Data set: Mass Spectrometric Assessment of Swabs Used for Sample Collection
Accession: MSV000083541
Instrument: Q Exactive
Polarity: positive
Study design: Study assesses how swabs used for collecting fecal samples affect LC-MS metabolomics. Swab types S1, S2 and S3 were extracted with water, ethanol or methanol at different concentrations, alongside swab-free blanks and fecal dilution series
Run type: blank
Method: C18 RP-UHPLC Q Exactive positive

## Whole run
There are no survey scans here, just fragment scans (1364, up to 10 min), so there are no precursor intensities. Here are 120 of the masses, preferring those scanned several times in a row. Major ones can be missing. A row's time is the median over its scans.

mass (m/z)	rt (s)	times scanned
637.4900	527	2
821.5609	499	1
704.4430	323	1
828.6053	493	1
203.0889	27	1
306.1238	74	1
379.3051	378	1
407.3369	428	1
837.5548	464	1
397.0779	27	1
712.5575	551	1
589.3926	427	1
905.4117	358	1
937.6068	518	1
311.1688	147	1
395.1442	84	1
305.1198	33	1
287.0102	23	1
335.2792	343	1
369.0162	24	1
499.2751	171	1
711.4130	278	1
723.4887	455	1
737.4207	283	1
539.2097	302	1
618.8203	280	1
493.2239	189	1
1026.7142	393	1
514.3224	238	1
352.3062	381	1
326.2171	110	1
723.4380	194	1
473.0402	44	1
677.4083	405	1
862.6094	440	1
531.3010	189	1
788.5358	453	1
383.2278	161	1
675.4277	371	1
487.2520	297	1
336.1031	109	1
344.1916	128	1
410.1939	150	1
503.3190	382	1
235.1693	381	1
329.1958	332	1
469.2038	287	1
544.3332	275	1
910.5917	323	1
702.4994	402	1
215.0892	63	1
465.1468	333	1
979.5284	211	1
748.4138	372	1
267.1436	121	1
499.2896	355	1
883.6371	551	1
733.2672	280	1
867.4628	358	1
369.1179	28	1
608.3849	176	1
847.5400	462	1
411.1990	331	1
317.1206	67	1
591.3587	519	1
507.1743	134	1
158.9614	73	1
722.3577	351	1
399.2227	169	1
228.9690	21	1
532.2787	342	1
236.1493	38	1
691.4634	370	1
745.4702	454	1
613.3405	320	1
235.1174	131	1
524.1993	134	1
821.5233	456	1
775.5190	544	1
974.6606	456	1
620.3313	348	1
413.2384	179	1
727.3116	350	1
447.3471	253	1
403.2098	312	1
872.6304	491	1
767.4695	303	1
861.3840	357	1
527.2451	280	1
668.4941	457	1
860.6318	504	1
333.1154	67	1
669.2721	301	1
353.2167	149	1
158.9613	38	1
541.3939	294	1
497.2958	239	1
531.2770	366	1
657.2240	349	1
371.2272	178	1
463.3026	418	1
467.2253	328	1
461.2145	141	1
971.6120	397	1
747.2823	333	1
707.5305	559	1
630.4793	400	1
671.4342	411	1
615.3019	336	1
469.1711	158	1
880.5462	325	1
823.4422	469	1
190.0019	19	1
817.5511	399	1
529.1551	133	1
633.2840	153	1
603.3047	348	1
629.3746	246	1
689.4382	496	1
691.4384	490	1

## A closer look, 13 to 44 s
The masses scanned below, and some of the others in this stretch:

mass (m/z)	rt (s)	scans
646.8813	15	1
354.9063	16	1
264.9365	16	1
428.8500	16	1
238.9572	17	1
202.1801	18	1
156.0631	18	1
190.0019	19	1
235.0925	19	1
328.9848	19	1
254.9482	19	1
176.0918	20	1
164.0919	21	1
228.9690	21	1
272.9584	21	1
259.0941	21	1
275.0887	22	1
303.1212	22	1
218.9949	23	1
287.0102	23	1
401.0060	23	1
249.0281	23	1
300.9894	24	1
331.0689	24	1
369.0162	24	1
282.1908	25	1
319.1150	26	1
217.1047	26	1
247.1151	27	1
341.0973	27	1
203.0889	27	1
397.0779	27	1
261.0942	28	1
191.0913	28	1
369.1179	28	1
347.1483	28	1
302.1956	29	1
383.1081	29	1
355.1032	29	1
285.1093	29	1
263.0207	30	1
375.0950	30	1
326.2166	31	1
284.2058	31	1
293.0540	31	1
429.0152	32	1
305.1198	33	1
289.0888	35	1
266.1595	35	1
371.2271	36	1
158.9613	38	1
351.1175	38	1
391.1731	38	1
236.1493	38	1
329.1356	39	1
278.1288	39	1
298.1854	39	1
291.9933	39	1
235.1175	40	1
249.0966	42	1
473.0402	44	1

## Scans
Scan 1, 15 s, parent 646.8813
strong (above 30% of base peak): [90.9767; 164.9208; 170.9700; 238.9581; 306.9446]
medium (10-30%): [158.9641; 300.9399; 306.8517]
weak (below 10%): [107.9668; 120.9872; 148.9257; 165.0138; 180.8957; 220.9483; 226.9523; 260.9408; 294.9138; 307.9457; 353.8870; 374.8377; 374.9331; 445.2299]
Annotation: Reads as inorganic or metal-containing ion.

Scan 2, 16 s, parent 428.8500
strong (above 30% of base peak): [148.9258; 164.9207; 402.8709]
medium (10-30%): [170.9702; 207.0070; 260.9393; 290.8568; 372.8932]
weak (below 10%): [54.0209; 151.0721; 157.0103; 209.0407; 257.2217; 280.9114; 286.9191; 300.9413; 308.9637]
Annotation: Reads as inorganic or metal-containing ion.

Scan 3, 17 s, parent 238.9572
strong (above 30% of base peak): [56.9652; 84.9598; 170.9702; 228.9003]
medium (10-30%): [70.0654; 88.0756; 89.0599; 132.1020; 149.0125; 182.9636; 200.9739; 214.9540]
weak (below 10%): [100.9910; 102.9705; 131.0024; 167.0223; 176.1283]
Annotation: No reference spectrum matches. Formula: undetermined.

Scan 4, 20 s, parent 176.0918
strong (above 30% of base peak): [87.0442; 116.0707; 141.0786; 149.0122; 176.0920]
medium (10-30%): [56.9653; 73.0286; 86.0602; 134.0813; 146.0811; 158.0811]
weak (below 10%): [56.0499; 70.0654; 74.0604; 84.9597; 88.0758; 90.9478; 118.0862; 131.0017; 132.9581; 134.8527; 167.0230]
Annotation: Likely formula C7H13NO4 ([M+H]+, ion C7H14NO4+). Likely class: Carboxylic acids and derivatives.
Chance of each structure for C7H13NO4 [M+H]+: 38% Spermidic acid, O=C(O)CCCNCCC(=O)O | 62% none of these
Annotated peaks: m/z 70.0654 C4H8N+ | m/z 73.0286 C3H5O2+ | m/z 74.0604 C3H8NO+ | m/z 86.0602 C4H8NO+ loss of C3H6O3 | m/z 87.0442 C4H7O2+ loss of C3H7NO2 | m/z 88.0758 C4H10NO+ loss of C3H4O3 | m/z 116.0707 C5H10NO2+ loss of C2H4O2 | m/z 134.0813 C5H12NO3+ loss of C2H2O | m/z 146.0811 C6H12NO3+ loss of CH2O | m/z 158.0811 C7H12NO3+ loss of H2O | m/z 176.0920 C7H14NO4+ (precursor)

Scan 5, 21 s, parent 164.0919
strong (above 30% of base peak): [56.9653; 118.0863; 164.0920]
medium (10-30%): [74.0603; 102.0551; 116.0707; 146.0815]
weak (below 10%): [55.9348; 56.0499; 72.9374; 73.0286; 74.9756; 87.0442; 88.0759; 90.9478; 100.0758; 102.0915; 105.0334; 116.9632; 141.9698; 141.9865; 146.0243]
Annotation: Likely formula C6H13NO4 ([M+H]+, ion C6H14NO4+). Likely class: Carboxylic acids and derivatives.
Annotated peaks: m/z 56.0499 C3H6N+ | m/z 73.0286 C3H5O2+ loss of C3H9NO2 | m/z 74.0603 C3H8NO+ loss of C3H6O3 | m/z 87.0442 C4H7O2+ loss of C2H7NO2 | m/z 102.0551 C4H8NO2+ loss of C2H6O2 | m/z 116.0707 C5H10NO2+ loss of CH4O2 | m/z 118.0863 C5H12NO2+ loss of CH2O2 | m/z 146.0815 C6H12NO3+ loss of H2O | m/z 164.0920 C6H14NO4+ (precursor)

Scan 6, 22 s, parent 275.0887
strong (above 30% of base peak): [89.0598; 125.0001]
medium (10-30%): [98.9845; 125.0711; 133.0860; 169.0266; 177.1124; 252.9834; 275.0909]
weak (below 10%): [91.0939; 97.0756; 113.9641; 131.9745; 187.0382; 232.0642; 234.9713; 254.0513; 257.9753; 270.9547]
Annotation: Likely formula C8H19O8P ([M+H]+, ion C8H20O8P+). Likely class: Organic phosphoric acids and derivatives.
Chance of each structure for C8H19O8P [M+H]+: 17% O=P(O)(O)OCCOCCOCCOCCO (in silico) | 83% none of these
Annotated peaks: m/z 89.0598 C4H9O2+ | m/z 98.9845 H4O4P+ | m/z 125.0001 C2H6O4P+ | m/z 169.0266 C4H10O5P+ | m/z 275.0909 C8H20O8P+ (precursor)

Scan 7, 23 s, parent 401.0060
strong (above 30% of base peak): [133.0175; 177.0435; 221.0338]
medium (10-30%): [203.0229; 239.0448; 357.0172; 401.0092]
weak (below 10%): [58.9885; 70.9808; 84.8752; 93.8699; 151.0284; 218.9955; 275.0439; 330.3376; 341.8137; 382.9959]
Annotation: Reads as metal adduct ion.

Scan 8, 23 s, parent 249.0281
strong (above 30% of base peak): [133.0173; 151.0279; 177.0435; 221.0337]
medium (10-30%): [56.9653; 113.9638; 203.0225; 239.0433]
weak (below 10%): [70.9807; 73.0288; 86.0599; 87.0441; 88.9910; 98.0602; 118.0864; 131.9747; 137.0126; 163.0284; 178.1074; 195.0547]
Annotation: Reads as calcium adduct ion (CaC7H13O7+).

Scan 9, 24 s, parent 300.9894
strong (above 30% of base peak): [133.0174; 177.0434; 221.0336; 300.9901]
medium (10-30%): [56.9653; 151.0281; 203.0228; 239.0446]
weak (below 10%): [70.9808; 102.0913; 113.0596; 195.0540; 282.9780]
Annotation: Reads as calcium adduct ion (CaC6H13O9S+).

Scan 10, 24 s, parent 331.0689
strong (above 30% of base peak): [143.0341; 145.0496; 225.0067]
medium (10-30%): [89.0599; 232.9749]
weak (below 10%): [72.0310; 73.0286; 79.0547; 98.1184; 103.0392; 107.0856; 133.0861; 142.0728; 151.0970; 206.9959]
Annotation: Likely formula C10H18O10S ([M+H]+, ion C10H19O10S+).
Chance of each structure for C10H18O10S [M+H]+: 26% O=C(CC(C(=O)O)S(=O)(=O)O)OCCOCCOCCO | 13% O=C(O)CC(C(=O)OCCOCCOCCO)S(=O)(=O)O (in silico) | 61% none of these
Annotated peaks: m/z 73.0286 C3H5O2+ | m/z 89.0599 C4H9O2+ | m/z 107.0856 C8H11+ | m/z 143.0341 C6H7O4+ | m/z 145.0496 C6H9O4+ | m/z 151.0970 C6H15O4+ | m/z 225.0067 C6H9O7S+ | m/z 232.9749 C7H5O7S+

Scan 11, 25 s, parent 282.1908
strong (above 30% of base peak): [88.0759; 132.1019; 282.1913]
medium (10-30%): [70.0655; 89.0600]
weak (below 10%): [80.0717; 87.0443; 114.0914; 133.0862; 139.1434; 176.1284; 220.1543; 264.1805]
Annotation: Likely formula C12H27NO6 ([M+H]+, ion C12H28NO6+).
Chance of each structure for C12H27NO6 [M+H]+: 43% OCCOCCOCCOCCN(CCO)CCO | 10% OCCOCCNCCOCCOCCOCCO | 4% OCCNCCOCCOCCOCCOCCO | 3% 2-[2-[bis[2-(2-hydroxyethoxy)ethyl]amino]ethoxy]ethanol, OCCOCCN(CCOCCO)CCOCCO | 40% none of these
Annotated peaks: m/z 70.0655 C4H8N+ | m/z 87.0443 C4H7O2+ | m/z 88.0759 C4H10NO+ | m/z 89.0600 C4H9O2+ | m/z 114.0914 C6H12NO+ | m/z 132.1019 C6H14NO2+ | m/z 176.1284 C8H18NO3+ | m/z 264.1805 C12H26NO5+ loss of H2O | m/z 282.1913 C12H28NO6+ (precursor)

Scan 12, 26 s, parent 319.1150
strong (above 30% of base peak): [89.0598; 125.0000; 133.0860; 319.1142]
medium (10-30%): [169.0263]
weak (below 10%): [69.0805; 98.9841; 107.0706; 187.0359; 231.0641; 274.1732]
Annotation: Likely formula C10H23O9P ([M+H]+, ion C10H24O9P+). Likely class: Organic phosphoric acids and derivatives.
Chance of each structure for C10H23O9P [M+H]+: 22% O=P(O)(O)OCCOCCOCCOCCOCCO (in silico) | 78% none of these
Annotated peaks: m/z 89.0598 C4H9O2+ | m/z 125.0000 C2H6O4P+ | m/z 169.0263 C4H10O5P+ | m/z 319.1142 C10H24O9P+ (precursor)

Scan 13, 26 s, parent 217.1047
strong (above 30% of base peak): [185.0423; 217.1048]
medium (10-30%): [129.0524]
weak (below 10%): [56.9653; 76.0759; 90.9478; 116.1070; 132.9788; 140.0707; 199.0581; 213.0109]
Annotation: Best ion formula, uncertain: C8H18NaO5+.

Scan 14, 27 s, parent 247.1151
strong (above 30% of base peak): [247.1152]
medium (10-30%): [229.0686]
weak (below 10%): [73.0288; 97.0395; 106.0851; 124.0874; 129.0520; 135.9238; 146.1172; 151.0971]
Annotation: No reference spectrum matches. Formula: undetermined. Fragments with one fitting formula: 124.0874 C6H10N3+, 97.0395 C4H5N2O+.

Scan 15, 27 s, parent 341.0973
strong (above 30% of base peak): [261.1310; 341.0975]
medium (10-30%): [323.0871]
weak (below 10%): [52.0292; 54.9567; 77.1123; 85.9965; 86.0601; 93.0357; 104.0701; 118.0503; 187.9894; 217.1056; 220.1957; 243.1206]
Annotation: Appears at about the same time as scan 12, and together they fit one molecule, C10H23O9P, as [M+H]+ there and [M+Na]+ here. The ion is then C10H23NaO9P+.
Chance of each structure for C10H23O9P [M+Na]+: 10% O=P(O)(O)OCCOCCOCCOCCOCCO (in silico) | 90% none of these
Annotated peaks: m/z 217.1056 C8H18NaO5+ | m/z 243.1206 C10H20NaO5+ loss of H3PO4 | m/z 261.1310 C10H22NaO6+ loss of HPO3 | m/z 323.0871 C10H21NaO8P+ loss of H2O | m/z 341.0975 C10H23NaO9P+ (precursor)

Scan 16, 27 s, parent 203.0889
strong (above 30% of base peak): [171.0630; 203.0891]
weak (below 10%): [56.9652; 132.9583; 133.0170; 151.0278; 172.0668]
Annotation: Best ion formula, uncertain: C7H16NaO5+.
Chance of each structure for C7H16O5 [M+Na]+: 11% COC(CC(O)C(O)CO)OC (in silico) | 89% none of these
Annotated peaks: m/z 171.0630 C6H12NaO4+ loss of CH4O | m/z 203.0891 C7H16NaO5+ (precursor)

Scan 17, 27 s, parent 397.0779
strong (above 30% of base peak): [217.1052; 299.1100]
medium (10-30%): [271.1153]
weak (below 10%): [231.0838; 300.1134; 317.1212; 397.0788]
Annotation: Best ion formula, uncertain: C12H22NaO11S+.
Chance of each structure for C12H22O11S [M+Na]+: 10% O=C(O)CC(C(=O)OCCOCCOCCOCCO)S(=O)(=O)O (in silico) | 90% none of these
Annotated peaks: m/z 217.1052 C8H18NaO5+ | m/z 271.1153 C11H20NaO6+ | m/z 299.1100 C12H20NaO7+ loss of H2O4S | m/z 317.1212 C12H22NaO8+ loss of SO3 | m/z 397.0788 C12H22NaO11S+ (precursor)

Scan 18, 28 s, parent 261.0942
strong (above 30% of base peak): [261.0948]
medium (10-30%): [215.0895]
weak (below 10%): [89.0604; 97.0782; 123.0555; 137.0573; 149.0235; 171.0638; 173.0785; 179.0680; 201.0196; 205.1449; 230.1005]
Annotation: Best ion formula, uncertain: C9H18NaO7+.
Annotated peaks: m/z 89.0604 C4H9O2+ | m/z 137.0573 C6H10NaO2+ | m/z 171.0638 C6H12NaO4+ loss of C3H6O3 | m/z 173.0785 C6H14NaO4+ loss of C3H4O3 | m/z 215.0895 C8H16NaO5+ loss of CH2O2 | m/z 261.0948 C9H18NaO7+ (precursor)

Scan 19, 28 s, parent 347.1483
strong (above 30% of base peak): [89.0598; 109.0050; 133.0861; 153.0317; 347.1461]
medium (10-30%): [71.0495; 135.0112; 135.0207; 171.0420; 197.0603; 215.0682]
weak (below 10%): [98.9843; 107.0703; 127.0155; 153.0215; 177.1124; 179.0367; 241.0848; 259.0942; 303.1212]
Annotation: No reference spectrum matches. Formula: undetermined. Fragments with one fitting formula: 89.0598 C4H9O2+, 71.0495 C4H7O+.

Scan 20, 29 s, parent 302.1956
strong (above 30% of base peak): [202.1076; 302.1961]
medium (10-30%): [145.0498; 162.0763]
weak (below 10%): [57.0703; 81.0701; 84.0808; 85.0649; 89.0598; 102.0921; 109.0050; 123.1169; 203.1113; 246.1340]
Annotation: Likely CC1(C)CC(O)CC(C)(C)N1CCOC(=O)CCC(=O)O (C15H27NO5, [M+H]+).
Chance of each structure for C15H27NO5 [M+H]+: 73% CC1(C)CC(O)CC(C)(C)N1CCOC(=O)CCC(=O)O | 27% none of these
Annotated peaks: m/z 85.0649 C5H9O+ | m/z 89.0598 C4H9O2+ | m/z 123.1169 C9H15+ | m/z 145.0498 C6H9O4+ | m/z 162.0763 C6H12NO4+ | m/z 202.1076 C9H16NO4+ | m/z 302.1961 C15H28NO5+ (precursor)

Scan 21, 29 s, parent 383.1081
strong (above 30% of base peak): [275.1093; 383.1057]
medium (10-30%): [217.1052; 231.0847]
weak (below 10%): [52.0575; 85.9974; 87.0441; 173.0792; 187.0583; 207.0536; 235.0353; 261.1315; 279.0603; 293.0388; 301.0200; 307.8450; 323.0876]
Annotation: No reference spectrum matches. Formula: undetermined. Losses from the precursor: C2H4O2 to 323.0876. Fragments with one fitting formula: 87.0441 C4H7O2+.

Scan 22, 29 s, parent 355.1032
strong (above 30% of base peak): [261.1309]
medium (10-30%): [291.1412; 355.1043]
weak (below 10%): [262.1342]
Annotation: Likely formula C11H24O9S ([M+Na]+, ion C11H24NaO9S+).
Chance of each structure for C11H24O9S [M+Na]+: 14% O=S(O)OCOCCOCCOCCOCCOCCO (in silico) | 86% none of these
Annotated peaks: m/z 261.1309 C10H22NaO6+ loss of CH2O3S | m/z 291.1412 C11H24NaO7+ loss of O2S | m/z 355.1043 C11H24NaO9S+ (precursor)

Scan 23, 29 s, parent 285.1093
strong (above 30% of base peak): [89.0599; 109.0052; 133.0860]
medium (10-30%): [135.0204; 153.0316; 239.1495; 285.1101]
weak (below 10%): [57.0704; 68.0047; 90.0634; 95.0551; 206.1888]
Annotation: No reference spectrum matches. Tentative formulas, best first: C10H22O7P+, score 0.50; C15H18NaO4+, score 0.18. The first would be C10H21O7P as [M+H]+. If C10H22O7P+: assigned product ions: 153.0316 C4H10O4P+, 135.0204 C4H8O3P+, 109.0052 C2H6O3P+, 89.0599 C4H9O2+, 57.0704 C4H9+.

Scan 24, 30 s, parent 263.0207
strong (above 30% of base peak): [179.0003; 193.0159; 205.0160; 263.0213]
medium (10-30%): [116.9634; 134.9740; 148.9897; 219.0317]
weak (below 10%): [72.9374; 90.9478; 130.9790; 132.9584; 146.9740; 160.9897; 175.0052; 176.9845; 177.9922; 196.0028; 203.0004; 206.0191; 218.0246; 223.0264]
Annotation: Reads as iron adduct ion (FeC8H15O6+).

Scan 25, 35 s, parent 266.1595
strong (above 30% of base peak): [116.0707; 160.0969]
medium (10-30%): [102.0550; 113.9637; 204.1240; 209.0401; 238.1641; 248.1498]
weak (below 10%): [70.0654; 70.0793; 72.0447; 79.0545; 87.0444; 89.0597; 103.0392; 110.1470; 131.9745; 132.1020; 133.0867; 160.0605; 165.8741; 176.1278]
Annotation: The ion is C11H24NO6+. Likely class: Carboxylic acids and derivatives.
Annotated peaks: m/z 70.0654 C4H8N+ | m/z 72.0447 C3H6NO+ | m/z 79.0545 C6H7+ | m/z 87.0444 C4H7O2+ | m/z 89.0597 C4H9O2+ | m/z 102.0550 C4H8NO2+ | m/z 103.0392 C4H7O3+ | m/z 116.0707 C5H10NO2+ | m/z 132.1020 C6H14NO2+ | m/z 160.0969 C7H14NO3+ | m/z 176.1278 C8H18NO3+ loss of C3H6O3 | m/z 204.1240 C9H18NO4+ loss of C2H6O2 | m/z 248.1498 C11H22NO5+ loss of H2O

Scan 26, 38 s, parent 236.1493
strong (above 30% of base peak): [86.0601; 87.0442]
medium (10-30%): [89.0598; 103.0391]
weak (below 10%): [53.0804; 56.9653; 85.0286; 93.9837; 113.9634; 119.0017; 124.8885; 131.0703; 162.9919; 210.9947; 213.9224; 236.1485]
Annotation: Likely formula C10H21NO5 ([M+H]+, ion C10H22NO5+).
Chance of each structure for C10H21NO5 [M+H]+: 48% 2-[2-(2-hydroxyethoxy)ethoxy]ethyl 4-aminobutanoate, NCCCC(=O)OCCOCCOCCO | 4% 4-[2-[2-(2-hydroxyethoxy)ethoxy]ethoxy]butanamide, NC(=O)CCCOCCOCCOCCO | 48% none of these
Annotated peaks: m/z 86.0601 C4H8NO+ | m/z 87.0442 C4H7O2+ | m/z 89.0598 C4H9O2+ | m/z 103.0391 C4H7O3+ | m/z 236.1485 C10H22NO5+ (precursor)

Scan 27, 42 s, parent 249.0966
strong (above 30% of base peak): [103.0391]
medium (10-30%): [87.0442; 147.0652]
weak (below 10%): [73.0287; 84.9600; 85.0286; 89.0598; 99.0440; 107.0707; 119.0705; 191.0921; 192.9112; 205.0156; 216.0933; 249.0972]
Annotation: Likely formula C10H16O7 ([M+H]+, ion C10H17O7+).
Chance of each structure for C10H16O7 [M+H]+: 19% 1,4,7,10,13-pentaoxacyclopentadecane-2,6-dione, O=C1COCC(=O)OCCOCCOCCO1 | 4% 1,4,7,10,13-pentaoxacyclopentadecane-2,12-dione, O=C1COCCOCCOCC(=O)OCCO1 | 3% O=C1COCCOCCOCCOC(=O)CO1 (in silico) | 3% O=C1COCCOCC(=O)OCCOCCO1 (in silico) | 71% none of these
Annotated peaks: m/z 87.0442 C4H7O2+ | m/z 89.0598 C4H9O2+ | m/z 99.0440 C5H7O2+ | m/z 103.0391 C4H7O3+ | m/z 107.0707 C4H11O3+ | m/z 119.0705 C5H11O3+ | m/z 147.0652 C6H11O4+ | m/z 191.0921 C8H15O5+ loss of C2H2O2 | m/z 249.0972 C10H17O7+ (precursor)

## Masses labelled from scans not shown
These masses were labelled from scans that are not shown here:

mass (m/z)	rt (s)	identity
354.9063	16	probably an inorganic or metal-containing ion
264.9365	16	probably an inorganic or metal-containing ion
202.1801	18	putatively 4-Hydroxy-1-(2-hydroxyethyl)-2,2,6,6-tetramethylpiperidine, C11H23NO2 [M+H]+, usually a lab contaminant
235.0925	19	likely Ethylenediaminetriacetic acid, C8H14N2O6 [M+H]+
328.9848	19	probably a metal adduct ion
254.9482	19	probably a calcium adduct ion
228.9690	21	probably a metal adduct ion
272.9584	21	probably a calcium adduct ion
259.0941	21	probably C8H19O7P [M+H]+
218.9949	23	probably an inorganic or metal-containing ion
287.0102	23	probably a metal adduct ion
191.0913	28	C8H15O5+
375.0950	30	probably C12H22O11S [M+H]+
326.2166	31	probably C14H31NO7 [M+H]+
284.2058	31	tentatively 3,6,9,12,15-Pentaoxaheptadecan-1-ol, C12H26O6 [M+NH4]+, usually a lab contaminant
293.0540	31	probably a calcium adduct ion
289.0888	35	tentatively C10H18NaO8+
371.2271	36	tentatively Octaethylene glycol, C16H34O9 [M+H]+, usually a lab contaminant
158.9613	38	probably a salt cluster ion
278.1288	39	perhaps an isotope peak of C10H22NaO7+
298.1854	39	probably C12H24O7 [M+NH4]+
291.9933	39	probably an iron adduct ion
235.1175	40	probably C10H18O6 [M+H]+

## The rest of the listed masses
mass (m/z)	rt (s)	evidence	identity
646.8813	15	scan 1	probably an inorganic or metal-containing ion
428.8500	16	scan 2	probably an inorganic or metal-containing ion
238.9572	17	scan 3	no label
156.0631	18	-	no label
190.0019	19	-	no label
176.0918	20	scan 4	probably C7H13NO4 [M+H]+
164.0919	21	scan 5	probably C6H13NO4 [M+H]+
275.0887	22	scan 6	probably C8H19O8P [M+H]+
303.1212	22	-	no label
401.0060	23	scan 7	probably a metal adduct ion
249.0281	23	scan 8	probably a calcium adduct ion
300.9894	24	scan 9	probably a calcium adduct ion
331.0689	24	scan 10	probably C10H18O10S [M+H]+
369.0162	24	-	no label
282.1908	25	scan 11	probably C12H27NO6 [M+H]+
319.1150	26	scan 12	probably C10H23O9P [M+H]+
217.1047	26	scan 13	tentatively C8H18NaO5+
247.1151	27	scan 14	no label
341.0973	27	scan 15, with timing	probably [M+Na]+ of the molecule that gives 319.1150 (C10H23O9P)
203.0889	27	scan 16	tentatively C7H16NaO5+
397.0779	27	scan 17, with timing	probably [M+Na]+ of the molecule that gives 375.0950 (C12H22O11S)
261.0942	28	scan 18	tentatively C9H18NaO7+
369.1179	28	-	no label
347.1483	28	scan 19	no label
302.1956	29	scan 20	likely CC1(C)CC(O)CC(C)(C)N1CCOC(=O)CCC(=O)O, C15H27NO5 [M+H]+, usually a lab contaminant
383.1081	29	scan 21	no label
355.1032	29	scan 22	probably C11H24O9S [M+Na]+
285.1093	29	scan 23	no label
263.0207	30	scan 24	probably an iron adduct ion
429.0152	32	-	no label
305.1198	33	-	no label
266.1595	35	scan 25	C11H24NO6+
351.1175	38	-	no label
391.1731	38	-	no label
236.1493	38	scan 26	probably C10H21NO5 [M+H]+
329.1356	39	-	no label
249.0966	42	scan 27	probably C10H16O7 [M+H]+
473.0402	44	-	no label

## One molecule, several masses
- At 26 s, 2 masses probably come from one molecule, C10H23O9P: 319.1150 [M+H]+ and 341.0973 [M+Na]+.
- At 30 s, 2 masses probably come from one molecule, C12H22O11S: 375.0950 [M+H]+ and 397.0779 [M+Na]+.